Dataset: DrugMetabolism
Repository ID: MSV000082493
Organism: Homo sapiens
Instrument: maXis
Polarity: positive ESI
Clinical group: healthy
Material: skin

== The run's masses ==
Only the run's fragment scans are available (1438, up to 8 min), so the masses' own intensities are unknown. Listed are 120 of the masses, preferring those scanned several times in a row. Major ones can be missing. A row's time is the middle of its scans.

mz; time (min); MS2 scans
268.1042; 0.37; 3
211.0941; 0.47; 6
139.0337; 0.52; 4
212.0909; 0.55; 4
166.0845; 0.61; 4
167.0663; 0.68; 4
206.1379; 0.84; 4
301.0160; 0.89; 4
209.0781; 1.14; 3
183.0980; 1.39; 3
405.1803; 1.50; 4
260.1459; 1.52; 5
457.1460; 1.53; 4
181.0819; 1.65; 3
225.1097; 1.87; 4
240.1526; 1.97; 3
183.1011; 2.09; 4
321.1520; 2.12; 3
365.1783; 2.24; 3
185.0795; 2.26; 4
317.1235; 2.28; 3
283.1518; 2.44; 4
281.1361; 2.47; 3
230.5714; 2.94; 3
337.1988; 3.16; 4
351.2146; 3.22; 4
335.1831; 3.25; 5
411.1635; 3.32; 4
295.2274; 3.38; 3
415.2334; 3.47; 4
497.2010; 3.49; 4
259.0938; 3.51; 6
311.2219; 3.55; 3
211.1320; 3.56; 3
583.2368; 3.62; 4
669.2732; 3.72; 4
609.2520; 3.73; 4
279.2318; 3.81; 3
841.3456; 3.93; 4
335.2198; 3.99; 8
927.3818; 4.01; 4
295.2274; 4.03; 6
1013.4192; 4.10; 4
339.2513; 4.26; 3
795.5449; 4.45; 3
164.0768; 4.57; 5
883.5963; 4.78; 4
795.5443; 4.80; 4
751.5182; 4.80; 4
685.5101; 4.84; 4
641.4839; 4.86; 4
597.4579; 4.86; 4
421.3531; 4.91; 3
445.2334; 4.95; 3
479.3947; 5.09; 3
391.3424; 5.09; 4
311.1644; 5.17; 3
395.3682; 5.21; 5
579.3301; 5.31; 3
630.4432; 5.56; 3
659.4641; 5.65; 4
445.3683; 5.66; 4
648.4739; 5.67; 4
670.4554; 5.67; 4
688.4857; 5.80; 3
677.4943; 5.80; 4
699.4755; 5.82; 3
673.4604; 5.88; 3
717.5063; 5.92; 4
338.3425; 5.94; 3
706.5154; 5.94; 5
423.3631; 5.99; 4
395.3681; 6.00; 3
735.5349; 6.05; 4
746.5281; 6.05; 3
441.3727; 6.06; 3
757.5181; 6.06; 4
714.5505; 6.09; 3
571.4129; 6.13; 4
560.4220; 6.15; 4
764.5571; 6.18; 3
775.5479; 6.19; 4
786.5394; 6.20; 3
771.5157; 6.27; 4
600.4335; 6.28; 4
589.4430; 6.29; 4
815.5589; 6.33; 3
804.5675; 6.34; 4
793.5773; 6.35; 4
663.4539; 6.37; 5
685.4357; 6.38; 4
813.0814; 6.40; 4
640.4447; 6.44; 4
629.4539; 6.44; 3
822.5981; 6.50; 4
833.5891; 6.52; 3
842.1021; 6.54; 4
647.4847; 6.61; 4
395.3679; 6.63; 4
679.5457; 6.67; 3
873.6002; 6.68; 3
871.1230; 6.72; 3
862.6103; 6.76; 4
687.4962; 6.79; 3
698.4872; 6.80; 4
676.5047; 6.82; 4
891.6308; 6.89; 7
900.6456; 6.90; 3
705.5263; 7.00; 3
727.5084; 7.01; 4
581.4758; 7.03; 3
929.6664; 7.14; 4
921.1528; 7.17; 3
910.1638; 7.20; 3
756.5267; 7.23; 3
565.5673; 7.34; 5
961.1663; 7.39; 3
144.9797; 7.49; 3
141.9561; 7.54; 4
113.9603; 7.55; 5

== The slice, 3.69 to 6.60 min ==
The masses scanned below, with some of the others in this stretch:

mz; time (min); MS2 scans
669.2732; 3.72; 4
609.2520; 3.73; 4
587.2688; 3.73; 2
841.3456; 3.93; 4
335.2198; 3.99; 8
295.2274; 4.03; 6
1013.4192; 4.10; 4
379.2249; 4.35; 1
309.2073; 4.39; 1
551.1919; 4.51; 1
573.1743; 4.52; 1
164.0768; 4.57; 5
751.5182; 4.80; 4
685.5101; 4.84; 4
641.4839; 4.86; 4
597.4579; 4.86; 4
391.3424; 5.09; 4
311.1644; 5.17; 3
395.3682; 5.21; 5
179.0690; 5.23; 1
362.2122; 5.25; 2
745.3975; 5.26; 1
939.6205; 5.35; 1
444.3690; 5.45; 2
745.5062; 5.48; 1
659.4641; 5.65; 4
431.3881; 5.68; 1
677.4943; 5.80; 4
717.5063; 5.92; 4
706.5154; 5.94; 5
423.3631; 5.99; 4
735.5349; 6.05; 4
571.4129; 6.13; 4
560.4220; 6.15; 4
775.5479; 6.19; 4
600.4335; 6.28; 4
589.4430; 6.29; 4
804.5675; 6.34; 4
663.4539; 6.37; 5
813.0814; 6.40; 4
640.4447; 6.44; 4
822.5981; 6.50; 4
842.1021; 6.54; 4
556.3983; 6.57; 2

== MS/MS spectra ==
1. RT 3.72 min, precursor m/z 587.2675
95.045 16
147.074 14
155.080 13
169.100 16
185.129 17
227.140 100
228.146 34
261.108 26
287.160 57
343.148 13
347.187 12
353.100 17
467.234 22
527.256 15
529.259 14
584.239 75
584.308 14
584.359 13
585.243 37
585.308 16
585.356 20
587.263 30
The ion is C28H43O13+. Another ion of the same compound would help confirm this. Some main peaks are unassigned, so the spectrum may be mixed.

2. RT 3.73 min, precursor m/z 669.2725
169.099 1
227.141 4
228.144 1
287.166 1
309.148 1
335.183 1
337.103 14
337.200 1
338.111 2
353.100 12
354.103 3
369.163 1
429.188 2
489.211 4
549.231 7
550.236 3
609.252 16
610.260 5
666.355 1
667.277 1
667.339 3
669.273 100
Tentative composition C30H46NaO15+. Confidence 0.69.
Peak assignments:
669.273: C30H46NaO15+ (precursor)
489.211: C24H34NaO9+
429.188: C22H30NaO7+
369.163: C20H26NaO5+
309.148: C20H21O3+
287.166: C18H23O3+

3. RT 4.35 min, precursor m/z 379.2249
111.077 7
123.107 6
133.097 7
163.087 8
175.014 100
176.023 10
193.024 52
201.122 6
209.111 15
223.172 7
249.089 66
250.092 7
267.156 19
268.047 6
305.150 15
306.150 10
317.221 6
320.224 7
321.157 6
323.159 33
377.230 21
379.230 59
Losses from the precursor: C4H8 to 323.159.

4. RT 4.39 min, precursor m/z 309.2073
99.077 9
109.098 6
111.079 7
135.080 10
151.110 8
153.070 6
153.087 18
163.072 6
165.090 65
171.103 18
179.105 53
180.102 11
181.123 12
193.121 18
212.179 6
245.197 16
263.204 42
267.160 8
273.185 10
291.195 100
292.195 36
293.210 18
The ion is C18H29O4+. Confidence 1.00.
Peak assignments:
291.195: C18H27O3+
273.185: C18H25O2+
267.160: C15H23O4+
193.121: C12H17O2+
181.123: C11H17O2+
179.105: C11H15O2+
171.103: C9H15O3+
165.090: C10H13O2+
153.070: C12H9+
151.110: C10H15O+
135.080: C9H11O+
111.079: C7H11O+

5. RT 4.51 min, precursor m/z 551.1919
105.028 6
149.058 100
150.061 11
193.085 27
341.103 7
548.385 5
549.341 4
Likely formula C30H30O10 ([M+H]+, ion C30H31O10+). Confidence 0.98.
Peak assignments:
341.103: C19H17O6+
193.085: C11H13O3+
149.058: C9H9O2+
Possible structures for C30H30O10 [M+H]+ (probability):
O=C(OCCOCCOC(=O)c1ccccc1C(=O)OCCOCCOC(=O)c1ccccc1)c1ccccc1 (in silico), p=22%
not listed, p=78%

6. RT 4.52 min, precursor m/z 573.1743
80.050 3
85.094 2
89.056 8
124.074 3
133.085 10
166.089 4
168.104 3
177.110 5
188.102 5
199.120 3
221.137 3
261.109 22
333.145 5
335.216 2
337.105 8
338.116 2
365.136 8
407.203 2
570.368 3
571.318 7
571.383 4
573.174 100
Appears at about the same time as scan 5, and the two masses fit one molecule, C30H30O10, as [M+H]+ there and [M+Na]+ here. The ion is then C30H30NaO10+.
Peak assignments:
573.174: C30H30NaO10+ (precursor)
221.137: C10H21O5+
177.110: C8H17O4+
133.085: C6H13O3+

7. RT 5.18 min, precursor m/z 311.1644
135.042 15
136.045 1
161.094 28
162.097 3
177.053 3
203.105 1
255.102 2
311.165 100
[M+H]+ of Avobenzone (C20H22O3); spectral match. COc1ccc(C(=O)CC(=O)c2ccc(C(C)(C)C)cc2)cc1.
Peak assignments:
311.165: C20H23O3+ (precursor)
255.102: C16H15O3+
203.105: C13H15O2+
177.053: C10H9O3+
161.094: C11H13O+

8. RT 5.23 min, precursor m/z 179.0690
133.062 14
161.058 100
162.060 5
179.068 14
The ion is C10H11O3+. Possibly formed in the source. Confidence 1.00.
Peak assignments:
179.068: C10H11O3+ (precursor)
161.058: C10H9O2+
133.062: C9H9O+

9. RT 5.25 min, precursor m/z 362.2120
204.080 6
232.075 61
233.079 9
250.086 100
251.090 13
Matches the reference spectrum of Octocrylene. Formula C24H27NO2, ion [M+H]+, structure CCCCC(CC)COC(=O)C(C#N)=C(c1ccccc1)c1ccccc1.
Peak assignments:
250.086: C16H12NO2+
232.075: C16H10NO+
204.080: C15H10N+

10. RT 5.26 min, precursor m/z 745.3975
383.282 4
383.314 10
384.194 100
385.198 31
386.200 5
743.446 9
Comes out with scan 9, and together they fit one molecule, C24H27NO2, as [M+H]+ there and [2M+Na]+ here. So this ion is probably C48H54N2NaO4+.

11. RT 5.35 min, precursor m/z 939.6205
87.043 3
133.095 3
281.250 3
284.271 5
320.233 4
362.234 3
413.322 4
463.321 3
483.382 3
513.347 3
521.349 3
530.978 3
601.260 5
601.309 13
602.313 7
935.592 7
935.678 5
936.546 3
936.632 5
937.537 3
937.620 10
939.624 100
By mass alone: 133.095 C5H13N2O2+, 87.043 C4H7O2+.

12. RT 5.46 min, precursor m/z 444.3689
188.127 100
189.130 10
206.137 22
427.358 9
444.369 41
Likely formula C25H49NO5 ([M+H]+, ion C25H50NO5+). Confidence 0.99.
Peak assignments:
444.369: C25H50NO5+ (precursor)
206.137: C9H20NO4+
188.127: C9H18NO3+
Possible structures for C25H49NO5 [M+H]+ (probability):
CCCCCCCCCCCCCCCC(=O)OCCCNC(=O)C(O)C(C)(C)CO (in silico), p=21%
CCCCCCCCCCCCCCCC(=O)OCC(C)(C)C(O)C(=O)NCCCO, p=6%
not listed, p=73%

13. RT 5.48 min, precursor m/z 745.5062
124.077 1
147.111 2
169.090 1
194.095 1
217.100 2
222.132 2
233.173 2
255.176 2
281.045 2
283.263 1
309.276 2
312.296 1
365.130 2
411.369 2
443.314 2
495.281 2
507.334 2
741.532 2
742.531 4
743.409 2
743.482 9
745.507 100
By mass alone: 147.111 C6H15N2O2+, 124.077 C7H10NO+.

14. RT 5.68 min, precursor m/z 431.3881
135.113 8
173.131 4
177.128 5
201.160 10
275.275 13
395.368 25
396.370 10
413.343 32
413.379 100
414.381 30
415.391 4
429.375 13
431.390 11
The ion is C29H51O2+. Confidence 0.92.
Peak assignments:
431.390: C29H51O2+ (precursor)
413.379: C29H49O+
395.368: C29H47+
275.275: C20H35+
177.128: C12H17O+
173.131: C13H17+

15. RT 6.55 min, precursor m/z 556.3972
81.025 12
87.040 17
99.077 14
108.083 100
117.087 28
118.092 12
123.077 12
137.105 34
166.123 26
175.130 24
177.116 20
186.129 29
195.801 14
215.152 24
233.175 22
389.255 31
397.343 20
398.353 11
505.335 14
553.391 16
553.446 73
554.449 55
By mass alone: 166.123 C10H16NO+.

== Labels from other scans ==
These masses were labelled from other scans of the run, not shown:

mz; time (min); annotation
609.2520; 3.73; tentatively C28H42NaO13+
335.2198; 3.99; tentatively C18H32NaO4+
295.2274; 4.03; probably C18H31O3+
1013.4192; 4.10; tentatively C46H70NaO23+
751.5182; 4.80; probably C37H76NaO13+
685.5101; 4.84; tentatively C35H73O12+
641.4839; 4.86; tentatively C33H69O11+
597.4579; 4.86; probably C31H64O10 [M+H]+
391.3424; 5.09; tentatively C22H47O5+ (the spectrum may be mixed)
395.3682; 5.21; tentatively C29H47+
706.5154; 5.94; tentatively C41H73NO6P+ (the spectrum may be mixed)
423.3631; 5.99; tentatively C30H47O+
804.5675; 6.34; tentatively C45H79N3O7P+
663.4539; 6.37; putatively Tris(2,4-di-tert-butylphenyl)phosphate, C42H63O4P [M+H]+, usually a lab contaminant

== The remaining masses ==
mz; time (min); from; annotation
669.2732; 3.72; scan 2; tentatively C30H46NaO15+
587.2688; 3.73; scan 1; probably C28H43O13+ (the spectrum may be mixed)
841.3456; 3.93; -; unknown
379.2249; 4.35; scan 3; unknown
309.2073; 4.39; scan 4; C18H29O4+
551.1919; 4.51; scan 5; probably C30H30O10 [M+H]+
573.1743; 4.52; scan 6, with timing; probably [M+Na]+ of the molecule that gives 551.1919 (C30H30O10)
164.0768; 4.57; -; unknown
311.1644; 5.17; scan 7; putatively Avobenzone, C20H22O3 [M+H]+
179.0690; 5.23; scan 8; C10H11O3+
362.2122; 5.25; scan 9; putatively Octocrylene, C24H27NO2 [M+H]+, usually a lab contaminant
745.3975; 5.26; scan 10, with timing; probably [2M+Na]+ of the molecule that gives 362.2122 (putatively Octocrylene), usually a lab contaminant
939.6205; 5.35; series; likely an ethoxylated polymer, in a series with steps of C2H4O
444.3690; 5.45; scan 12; probably C25H49NO5 [M+H]+
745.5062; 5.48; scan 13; unknown
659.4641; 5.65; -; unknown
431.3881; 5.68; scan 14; C29H51O2+
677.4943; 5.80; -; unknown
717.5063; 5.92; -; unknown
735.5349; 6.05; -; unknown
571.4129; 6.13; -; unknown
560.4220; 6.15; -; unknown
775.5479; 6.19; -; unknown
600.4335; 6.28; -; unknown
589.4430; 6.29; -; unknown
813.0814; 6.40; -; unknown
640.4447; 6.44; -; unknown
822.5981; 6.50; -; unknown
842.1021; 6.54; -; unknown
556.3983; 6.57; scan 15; unknown

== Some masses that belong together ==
- At 4.51 min, 2 masses probably come from one molecule, C30H30O10: 551.1919 [M+H]+ and 573.1743 [M+Na]+.
- At 5.25 min, 2 masses probably come from one molecule, putatively Octocrylene (C24H27NO2), usually a lab contaminant: 362.2122 [M+H]+ and 745.3975 [2M+Na]+.